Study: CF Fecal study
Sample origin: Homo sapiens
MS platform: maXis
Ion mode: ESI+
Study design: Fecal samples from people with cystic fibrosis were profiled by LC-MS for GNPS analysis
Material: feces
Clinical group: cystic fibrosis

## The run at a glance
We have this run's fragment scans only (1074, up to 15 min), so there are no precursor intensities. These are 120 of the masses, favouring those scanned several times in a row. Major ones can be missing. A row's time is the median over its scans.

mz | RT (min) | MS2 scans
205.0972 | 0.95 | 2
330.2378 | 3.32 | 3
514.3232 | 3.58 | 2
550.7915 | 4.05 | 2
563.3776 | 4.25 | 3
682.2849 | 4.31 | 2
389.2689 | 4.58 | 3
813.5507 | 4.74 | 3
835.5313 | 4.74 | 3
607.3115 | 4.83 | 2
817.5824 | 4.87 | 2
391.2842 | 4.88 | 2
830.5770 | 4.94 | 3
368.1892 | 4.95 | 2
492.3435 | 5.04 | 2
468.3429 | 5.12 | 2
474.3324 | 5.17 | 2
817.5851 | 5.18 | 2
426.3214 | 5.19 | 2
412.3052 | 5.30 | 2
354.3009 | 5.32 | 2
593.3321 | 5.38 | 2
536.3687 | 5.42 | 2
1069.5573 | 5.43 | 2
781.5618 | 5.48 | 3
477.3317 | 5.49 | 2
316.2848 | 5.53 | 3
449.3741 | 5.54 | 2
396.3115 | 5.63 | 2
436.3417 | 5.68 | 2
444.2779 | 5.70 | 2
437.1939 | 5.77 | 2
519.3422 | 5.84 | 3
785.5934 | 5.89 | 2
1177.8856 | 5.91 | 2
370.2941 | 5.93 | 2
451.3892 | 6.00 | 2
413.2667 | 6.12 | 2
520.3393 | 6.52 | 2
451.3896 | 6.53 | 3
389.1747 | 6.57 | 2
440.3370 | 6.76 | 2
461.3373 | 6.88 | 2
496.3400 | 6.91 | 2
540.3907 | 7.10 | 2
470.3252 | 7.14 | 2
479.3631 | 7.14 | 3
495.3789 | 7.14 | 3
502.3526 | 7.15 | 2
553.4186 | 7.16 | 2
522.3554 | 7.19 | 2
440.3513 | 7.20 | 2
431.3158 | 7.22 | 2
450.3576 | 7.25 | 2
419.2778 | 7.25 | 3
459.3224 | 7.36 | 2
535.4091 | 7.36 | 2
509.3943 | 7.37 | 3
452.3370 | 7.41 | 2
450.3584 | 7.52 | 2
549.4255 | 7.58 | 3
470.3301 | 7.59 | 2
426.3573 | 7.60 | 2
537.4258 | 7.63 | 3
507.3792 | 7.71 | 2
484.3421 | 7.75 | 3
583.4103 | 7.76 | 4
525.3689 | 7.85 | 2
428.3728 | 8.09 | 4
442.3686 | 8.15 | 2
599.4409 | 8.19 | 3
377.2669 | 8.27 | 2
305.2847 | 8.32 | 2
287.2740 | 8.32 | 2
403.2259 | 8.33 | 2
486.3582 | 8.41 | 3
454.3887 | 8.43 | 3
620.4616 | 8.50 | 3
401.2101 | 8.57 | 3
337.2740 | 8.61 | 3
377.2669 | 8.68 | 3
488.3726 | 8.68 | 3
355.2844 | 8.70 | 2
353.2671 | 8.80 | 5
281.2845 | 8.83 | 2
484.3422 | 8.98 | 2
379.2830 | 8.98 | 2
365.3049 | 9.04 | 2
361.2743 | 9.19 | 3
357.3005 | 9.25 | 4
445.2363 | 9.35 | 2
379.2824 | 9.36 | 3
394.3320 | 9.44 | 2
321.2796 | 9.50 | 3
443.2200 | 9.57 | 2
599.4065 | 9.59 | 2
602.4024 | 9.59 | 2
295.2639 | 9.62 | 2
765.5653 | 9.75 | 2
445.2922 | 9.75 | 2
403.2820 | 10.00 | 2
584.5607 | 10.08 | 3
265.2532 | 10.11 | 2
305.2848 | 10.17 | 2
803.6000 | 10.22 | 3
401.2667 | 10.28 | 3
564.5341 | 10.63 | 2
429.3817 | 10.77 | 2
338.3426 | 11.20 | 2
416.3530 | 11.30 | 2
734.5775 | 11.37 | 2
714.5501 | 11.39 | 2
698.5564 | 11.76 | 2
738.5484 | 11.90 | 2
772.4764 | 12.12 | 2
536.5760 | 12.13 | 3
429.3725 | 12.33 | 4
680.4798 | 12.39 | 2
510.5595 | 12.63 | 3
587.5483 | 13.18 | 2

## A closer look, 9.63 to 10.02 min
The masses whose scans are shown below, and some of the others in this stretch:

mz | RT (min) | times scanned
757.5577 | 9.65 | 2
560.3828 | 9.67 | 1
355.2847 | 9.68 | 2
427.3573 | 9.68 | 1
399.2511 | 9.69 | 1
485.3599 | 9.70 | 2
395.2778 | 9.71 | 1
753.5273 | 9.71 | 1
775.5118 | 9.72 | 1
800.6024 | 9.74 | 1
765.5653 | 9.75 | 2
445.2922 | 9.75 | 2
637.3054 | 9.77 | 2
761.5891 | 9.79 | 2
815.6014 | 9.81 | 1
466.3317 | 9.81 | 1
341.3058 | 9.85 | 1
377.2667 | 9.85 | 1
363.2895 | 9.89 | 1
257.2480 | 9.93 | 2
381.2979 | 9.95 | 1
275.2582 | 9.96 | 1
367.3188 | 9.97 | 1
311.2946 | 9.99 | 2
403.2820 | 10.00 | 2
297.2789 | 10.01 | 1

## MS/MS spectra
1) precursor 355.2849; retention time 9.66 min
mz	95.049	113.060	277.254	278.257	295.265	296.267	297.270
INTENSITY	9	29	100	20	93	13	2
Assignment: Best ion formula, uncertain: C21H39O4+. Another ion of the same compound would help confirm this.

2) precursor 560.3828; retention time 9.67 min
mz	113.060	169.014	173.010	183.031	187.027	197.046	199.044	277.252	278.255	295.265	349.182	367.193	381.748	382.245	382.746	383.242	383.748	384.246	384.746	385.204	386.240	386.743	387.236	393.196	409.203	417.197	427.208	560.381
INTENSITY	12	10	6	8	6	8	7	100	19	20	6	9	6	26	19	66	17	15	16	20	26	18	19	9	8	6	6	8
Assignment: Best ion formula, uncertain: C31H56NNaO4P+. Another ion of the same compound would help confirm this.

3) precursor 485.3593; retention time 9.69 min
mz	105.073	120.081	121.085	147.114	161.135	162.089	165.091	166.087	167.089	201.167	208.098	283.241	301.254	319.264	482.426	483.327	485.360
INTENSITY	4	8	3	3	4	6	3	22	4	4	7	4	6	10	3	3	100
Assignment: Low-mass fragments fit 166.087 C9H12NO2+, 120.081 C8H10N+. Possible markers: 120.081 (phenylalanine immonium).

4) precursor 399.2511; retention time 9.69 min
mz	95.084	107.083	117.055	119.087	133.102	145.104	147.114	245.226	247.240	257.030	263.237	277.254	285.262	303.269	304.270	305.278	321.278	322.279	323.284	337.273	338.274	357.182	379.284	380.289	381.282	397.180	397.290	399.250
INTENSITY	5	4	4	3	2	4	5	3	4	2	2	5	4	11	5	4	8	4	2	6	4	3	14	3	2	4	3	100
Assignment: Best ion formula, uncertain: C23H36NaO4+. Another ion of the same compound would help confirm this.

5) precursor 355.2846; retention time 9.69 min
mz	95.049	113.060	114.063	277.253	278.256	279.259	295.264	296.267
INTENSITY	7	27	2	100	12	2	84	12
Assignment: C21H39O4+; most likely C21H38O4 as [M+H]+. No structure assigned. Confidence 0.96.
Possible structures for C21H38O4 [M+H]+ (probability):
  Persenone B, CCCCCCCCCCCCCC=CC(=O)CC(O)COC(C)=O: 0.45
  C=CCCCCCCCC(O)C1CC(OC(C)=O)C(CCCCC)O1: 0.03
  other: 0.52
Peak formulas, by exact mass:
  95.049 C6H7O+
  113.060 C6H9O2+
  277.253 C19H33O+ (C2H6O3 lost)
  295.264 C19H35O2+ (C2H4O2 lost)

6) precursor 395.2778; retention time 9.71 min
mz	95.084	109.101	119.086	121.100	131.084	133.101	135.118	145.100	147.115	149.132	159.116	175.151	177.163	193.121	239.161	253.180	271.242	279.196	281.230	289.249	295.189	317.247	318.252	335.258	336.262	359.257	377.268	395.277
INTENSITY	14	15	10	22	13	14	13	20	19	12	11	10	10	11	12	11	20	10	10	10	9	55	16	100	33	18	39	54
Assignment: Losses from the precursor: H2O to 377.268, 2 H2O to 359.257, C2H4O2 to 335.258. Formula candidates: C23H39O5+ 0.64. If C23H39O5+: fragments: 377.268 C23H37O4+, 359.257 C23H35O3+, 335.258 C21H35O3+, 317.247 C21H33O2+, 295.189 C17H27O4+, 279.196 C17H27O3+, 271.242 C20H31+, 253.180 C15H25O3+, 177.163 C13H21+, 149.132 C11H17+, 133.101 C10H13+, 131.084 C10H11+, 121.100 C9H13+, 119.086 C9H11+, 109.101 C8H13+.

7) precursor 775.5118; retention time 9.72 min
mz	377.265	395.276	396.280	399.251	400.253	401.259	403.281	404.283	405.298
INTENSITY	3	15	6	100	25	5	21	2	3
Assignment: Best ion formula, uncertain: C46H72NaO8+. Confidence 0.60.
Peak formulas, by exact mass:
  395.276 C21H40NaO5+
  403.281 C23H40NaO4+

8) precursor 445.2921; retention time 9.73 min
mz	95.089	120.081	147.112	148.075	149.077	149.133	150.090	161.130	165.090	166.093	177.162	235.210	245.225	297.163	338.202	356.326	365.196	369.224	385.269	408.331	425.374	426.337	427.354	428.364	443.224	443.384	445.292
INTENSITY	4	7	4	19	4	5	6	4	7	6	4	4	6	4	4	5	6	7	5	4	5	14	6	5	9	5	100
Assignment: Losses from the precursor: C2H4O2 to 385.269. Low-mass fragments fit 149.133 C11H17+, 147.112 C6H15N2O2+, 120.081 C8H10N+. Possible markers: 120.081 (phenylalanine immonium).

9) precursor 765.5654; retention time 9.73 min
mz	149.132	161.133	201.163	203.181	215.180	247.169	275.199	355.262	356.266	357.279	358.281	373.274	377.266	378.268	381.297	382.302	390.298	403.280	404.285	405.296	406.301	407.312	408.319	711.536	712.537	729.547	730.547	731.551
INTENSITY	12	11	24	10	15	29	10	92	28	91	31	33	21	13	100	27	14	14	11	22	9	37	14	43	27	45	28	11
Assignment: Best ion formula, uncertain: C48H77O7+. Another ion of the same compound would help confirm this. Confidence 0.55.
Peak formulas, by exact mass:
  149.132 C11H17+
  161.133 C12H17+
  201.163 C15H21+
  215.180 C16H23+
  247.169 C16H23O2+
  355.262 C24H35O2+
  357.279 C24H37O2+
  373.274 C24H37O3+
  711.536 C48H71O4+ (3 H2O lost)
  729.547 C48H73O5+ (2 H2O lost)

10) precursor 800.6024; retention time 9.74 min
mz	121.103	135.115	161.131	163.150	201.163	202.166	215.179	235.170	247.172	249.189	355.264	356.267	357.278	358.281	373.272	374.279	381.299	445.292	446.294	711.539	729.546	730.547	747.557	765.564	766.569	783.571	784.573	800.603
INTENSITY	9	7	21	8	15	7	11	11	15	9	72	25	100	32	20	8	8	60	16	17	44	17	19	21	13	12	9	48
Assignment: [M+NH4]+ of C48H78O8; a weak lead is CC(CCC(=O)O)C1CCC2C3C(O)CC4CC(OC(=O)CCC(C)C5CCC6C7C(O)CC8CC(O)CCC8(C)C7CC(O)C56C)CCC4(C)C3CCC12C or something close to it. Confidence 0.51. Likely class: Steroids and steroid derivatives. A better scan would help confirm this.
Possible structures for C48H78O8 [M+NH4]+ (probability):
  CC(CCC(=O)O)C1CCC2C3C(O)CC4CC(OC(=O)CCC(C)C5CCC6C7C(O)CC8CC(O)CCC8(C)C7CC(O)C56C)CCC4(C)C3CCC12C: 0.16
  CC(CCC(=O)OC1CCC2(C)C(C1)CC(O)C1C2CC(O)C2(C)C(C(C)CCC(=O)O)CCC12)C1CCC2C3C(O)CC4CC(O)CCC4(C)C3CCC12C: 0.11
  CC(CCC(=O)OC1CCC2(C)C(C1)CC(O)C1C2CC(O)C2(C)C(C(C)CCC(=O)O)CCC12)C1CCC2C3CCC4CC(O)CCC4(C)C3CC(O)C12C: 0.11
  CC(CCC(=O)O)C1CCC2C3CC(OOC4CC5C6CCC(C(C)CCC(=O)O)C6(C)CCC5C5(C)CCC(O)CC45)C4CC(O)CCC4(C)C3CCC12C: 0.03
  other: 0.59
Peak formulas, by exact mass:
  201.163 C15H21+
  215.179 C16H23+
  235.170 C15H23O2+
  355.264 C24H35O2+
  357.278 C24H37O2+
  373.272 C24H37O3+
  381.299 C23H41O4+
  711.539 C44H73NO6+•
  729.546 C48H73O5+
  747.557 C48H75O6+ (2 H2O + NH3 lost)
  765.564 C48H77O7+ (H2O + NH3 lost)
  784.573 C47H78NO8+ (CH4 lost)
  800.603 C48H82NO8+ precursor

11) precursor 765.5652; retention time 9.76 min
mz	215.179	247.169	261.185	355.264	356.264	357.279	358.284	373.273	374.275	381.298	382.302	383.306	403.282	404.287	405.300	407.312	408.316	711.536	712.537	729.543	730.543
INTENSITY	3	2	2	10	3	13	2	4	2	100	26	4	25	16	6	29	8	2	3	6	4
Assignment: Comes out with scan 10, and the two masses fit one molecule, C48H78O8, as [M+NH4]+ there and [M+H-H2O]+ here. That would make the ion C48H77O7+.
Possible structures (probability):
  CC(CCC(=O)O)C1CCC2C3C(O)CC4CC(OC(=O)CCC(C)C5CCC6C7C(O)CC8CC(O)CCC8(C)C7CC(O)C56C)CCC4(C)C3CCC12C as [M+H-H2O]+: 0.17
  CC(CCC(=O)O)C1CCC2C3C(O)CC4CC(O)(C56CC(O)CCC5(C)C5CCC7(C)C(C(C)CCC(=O)O)CCC7C5C(O)C6)CCC4(C)C3CCC12C as [M+H-H2O]+: 0.03
  CC(CCC(=O)OC1CCC2(C)C(C1)CC(O)C1C2CC(O)C2(C)C(C(C)CCC(=O)O)CCC12)C1CCC2C3C(O)CC4CC(O)CCC4(C)C3CCC12C as [M+H-H2O]+: 0.03
  CC(CCC(=O)OC1CCC2(C)C(C1)CC(O)C1C2CCC2(C)C(C(C)CCC(=O)O)CCC12)C1CCC2C3C(O)CC4CC(=O)CCC4(C)C3CCC12C as [M+H]+ (in silico): 0.03
  other: 0.74
Peak formulas, by exact mass:
  355.264 C24H35O2+
  357.279 C24H37O2+
  373.273 C24H37O3+
  381.298 C23H41O4+
  403.282 C25H39O4+
  405.300 C25H41O4+
  729.543 C48H73O5+ (2 H2O lost)

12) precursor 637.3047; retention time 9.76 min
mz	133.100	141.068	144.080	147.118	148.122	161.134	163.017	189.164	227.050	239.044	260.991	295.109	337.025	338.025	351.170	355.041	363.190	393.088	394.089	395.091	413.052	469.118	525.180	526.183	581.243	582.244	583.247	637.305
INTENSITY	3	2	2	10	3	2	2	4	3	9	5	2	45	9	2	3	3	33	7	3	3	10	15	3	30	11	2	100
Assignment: Best ion formula, uncertain: C33H51O8P2+. Confidence 0.58.
Possible structures for C33H50O8P2 [M+H]+ (probability):
  CC(C)(C)c1ccc(OP2(=O)OCC3(CO2)COP(=O)(Oc2ccc(C(C)(C)C)cc2C(C)(C)C)OC3)c(C(C)(C)C)c1: 0.47
  other: 0.53
Peak formulas, by exact mass:
  141.068 C4H14O3P+
  189.164 C14H21+
  239.044 C4H17O7P2+
  260.991 C5H11O8P2+
  295.109 C15H20O4P+
  338.025 C18H12O3P2+•
  393.088 C15H23O8P2+
  469.118 C21H27O8P2+
  525.180 C25H35O8P2+
  581.243 C29H43O8P2+ (C4H8 lost)
  637.305 C33H51O8P2+ precursor

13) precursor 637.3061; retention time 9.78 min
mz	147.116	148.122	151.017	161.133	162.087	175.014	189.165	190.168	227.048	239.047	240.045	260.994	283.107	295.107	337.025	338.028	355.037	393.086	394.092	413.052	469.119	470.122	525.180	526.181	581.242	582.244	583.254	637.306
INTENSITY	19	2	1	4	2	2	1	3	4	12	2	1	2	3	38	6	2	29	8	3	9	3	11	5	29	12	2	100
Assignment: Best ion formula, uncertain: C33H51O8P2+. Confidence 0.58.
Possible structures for C33H50O8P2 [M+H]+ (probability):
  CC(C)(C)c1ccc(OP2(=O)OCC3(CO2)COP(=O)(Oc2ccc(C(C)(C)C)cc2C(C)(C)C)OC3)c(C(C)(C)C)c1: 0.47
  other: 0.53
Peak formulas, by exact mass:
  147.116 C11H15+
  161.133 C12H17+
  227.048 C10H12O4P+
  239.047 C11H12O4P+
  295.107 C8H25O7P2+
  393.086 C15H23O8P2+
  469.119 C21H27O8P2+
  525.180 C25H35O8P2+
  581.242 C29H43O8P2+ (C4H8 lost)
  637.306 C33H51O8P2+ precursor

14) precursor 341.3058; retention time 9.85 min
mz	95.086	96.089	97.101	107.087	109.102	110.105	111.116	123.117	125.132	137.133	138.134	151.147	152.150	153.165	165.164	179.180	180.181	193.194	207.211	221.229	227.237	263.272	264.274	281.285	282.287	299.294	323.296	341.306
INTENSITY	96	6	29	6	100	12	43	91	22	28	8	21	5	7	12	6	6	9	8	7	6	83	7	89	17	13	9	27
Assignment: Level 3: related to the [M+H-H2O]+ ion of 2,4-dihydroxyheptadecyl acetate, CCCCCCCCCCCCCC(O)CC(O)COC(C)=O, with +C2H4 (+28.0313 Da). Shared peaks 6, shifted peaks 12. Ion formula C21H41O3+. The link is tentative.
Peak formulas, by exact mass:
  95.086 C7H11+
  97.101 C7H13+
  109.102 C8H13+
  111.116 C8H15+
  123.117 C9H15+
  125.132 C9H17+
  137.133 C10H17+
  165.164 C12H21+
  179.180 C13H23+
  193.194 C14H25+
  207.211 C15H27+
  227.237 C15H31O+
  263.272 C19H35+ (C2H6O3 lost)
  281.285 C19H37O+ (C2H4O2 lost)
  341.306 C21H41O3+ precursor

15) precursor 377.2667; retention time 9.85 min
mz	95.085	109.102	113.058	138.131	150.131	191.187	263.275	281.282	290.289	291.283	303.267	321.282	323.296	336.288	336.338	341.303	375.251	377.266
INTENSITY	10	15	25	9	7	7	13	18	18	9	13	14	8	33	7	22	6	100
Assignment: Best ion formula, uncertain: C23H37O4+. A better scan would help confirm this.

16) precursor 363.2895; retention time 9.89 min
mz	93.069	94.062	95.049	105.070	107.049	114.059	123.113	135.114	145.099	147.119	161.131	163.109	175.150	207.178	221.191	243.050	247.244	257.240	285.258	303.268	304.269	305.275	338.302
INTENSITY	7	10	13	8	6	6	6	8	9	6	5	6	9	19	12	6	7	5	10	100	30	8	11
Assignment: Best ion formula, uncertain: C23H39O3+. Confidence 0.78.
Peak formulas, by exact mass:
  93.069 C7H9+
  95.049 C6H7O+
  105.070 C8H9+
  107.049 C7H7O+
  221.191 C15H25O+
  285.258 C21H33+ (C2H6O3 lost)
  303.268 C21H35O+ (C2H4O2 lost)

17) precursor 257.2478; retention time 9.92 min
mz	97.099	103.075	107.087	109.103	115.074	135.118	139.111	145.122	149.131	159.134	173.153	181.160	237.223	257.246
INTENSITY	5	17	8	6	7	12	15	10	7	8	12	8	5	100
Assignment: C16H33O2+; most likely C16H32O2 as [M+H]+. No structure assigned. Confidence 0.84.
Peak formulas, by exact mass:
  103.075 C5H11O2+
  115.074 C6H11O2+
  135.118 C10H15+
  139.111 C9H15O+
  145.122 C8H17O2+
  173.153 C10H21O2+ (C6H12 lost)
  257.246 C16H33O2+ precursor

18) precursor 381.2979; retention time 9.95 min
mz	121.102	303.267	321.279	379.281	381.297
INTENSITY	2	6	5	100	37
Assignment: Best ion formula, uncertain: C21H42NaO4+. A better scan would help confirm this.

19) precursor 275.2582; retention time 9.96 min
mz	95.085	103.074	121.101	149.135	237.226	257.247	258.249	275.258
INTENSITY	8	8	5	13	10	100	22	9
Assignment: C16H35O3+; most likely C16H34O3 as [M+H]+. No structure assigned. Confidence 0.74.
Peak formulas, by exact mass:
  95.085 C7H11+
  121.101 C9H13+
  257.247 C16H33O2+ (H2O lost)
  275.258 C16H35O3+ precursor

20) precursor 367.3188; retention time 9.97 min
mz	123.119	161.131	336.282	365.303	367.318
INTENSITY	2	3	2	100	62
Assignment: Best ion formula, uncertain: C21H44NaO3+.

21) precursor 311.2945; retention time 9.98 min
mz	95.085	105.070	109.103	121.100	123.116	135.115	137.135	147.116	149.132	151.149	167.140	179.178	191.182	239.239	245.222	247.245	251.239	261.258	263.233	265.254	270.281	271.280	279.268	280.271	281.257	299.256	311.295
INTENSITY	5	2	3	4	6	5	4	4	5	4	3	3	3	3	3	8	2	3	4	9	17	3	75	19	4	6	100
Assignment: C20H39O2+; most likely C20H38O2 as [M+H]+. No structure assigned. Confidence 0.80.
Peak formulas, by exact mass:
  95.085 C7H11+
  147.116 C11H15+
  149.132 C11H17+
  261.258 C19H33+
  265.254 C18H33O+ (C2H6O lost)
  279.268 C19H35O+ (CH4O lost)
  311.295 C20H39O2+ precursor

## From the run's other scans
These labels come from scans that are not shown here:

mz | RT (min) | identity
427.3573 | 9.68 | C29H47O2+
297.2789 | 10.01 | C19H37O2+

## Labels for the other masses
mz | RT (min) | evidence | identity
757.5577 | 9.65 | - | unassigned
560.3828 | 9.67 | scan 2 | tentatively C31H56NNaO4P+
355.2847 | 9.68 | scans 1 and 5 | probably C21H38O4 [M+H]+
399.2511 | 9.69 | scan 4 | tentatively C23H36NaO4+
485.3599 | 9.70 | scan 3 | unassigned
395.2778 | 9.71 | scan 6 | unassigned
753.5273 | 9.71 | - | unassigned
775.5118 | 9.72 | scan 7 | tentatively C46H72NaO8+
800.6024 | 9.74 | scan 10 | tentatively CC(CCC(=O)O)C1CCC2C3C(O)CC4CC(OC(=O)CCC(C)C5CCC6C7C(O)CC8CC(O)CCC8(C)C7CC(O)C56C)CCC4(C)C3CCC12C or an isomer, C48H78O8 [M+NH4]+
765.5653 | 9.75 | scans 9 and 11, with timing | probably [M+H-H2O]+ of the molecule that gives 800.6024 (C48H78O8)
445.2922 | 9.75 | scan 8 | unassigned
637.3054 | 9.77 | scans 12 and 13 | tentatively C33H51O8P2+
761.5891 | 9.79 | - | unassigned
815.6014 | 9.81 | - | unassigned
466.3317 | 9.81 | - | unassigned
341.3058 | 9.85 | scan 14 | C21H41O3+
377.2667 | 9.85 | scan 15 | tentatively C23H37O4+
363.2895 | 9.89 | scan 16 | tentatively C23H39O3+
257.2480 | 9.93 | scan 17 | probably C16H32O2 [M+H]+
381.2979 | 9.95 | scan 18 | tentatively C21H42NaO4+
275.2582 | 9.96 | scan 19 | probably C16H34O3 [M+H]+
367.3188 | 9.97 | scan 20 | tentatively C21H44NaO3+
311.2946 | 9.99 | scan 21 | probably C20H38O2 [M+H]+
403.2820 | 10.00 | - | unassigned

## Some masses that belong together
- At 9.74 min, 2 masses probably come from one molecule, tentatively CC(CCC(=O)O)C1CCC2C3C(O)CC4CC(OC(=O)CCC(C)C5CCC6C7C(O)CC8CC(O)CCC8(C)C7CC(O)C56C)CCC4(C)C3CCC12C or an isomer (C48H78O8): 800.6024 [M+NH4]+ and 765.5653 [M+H-H2O]+.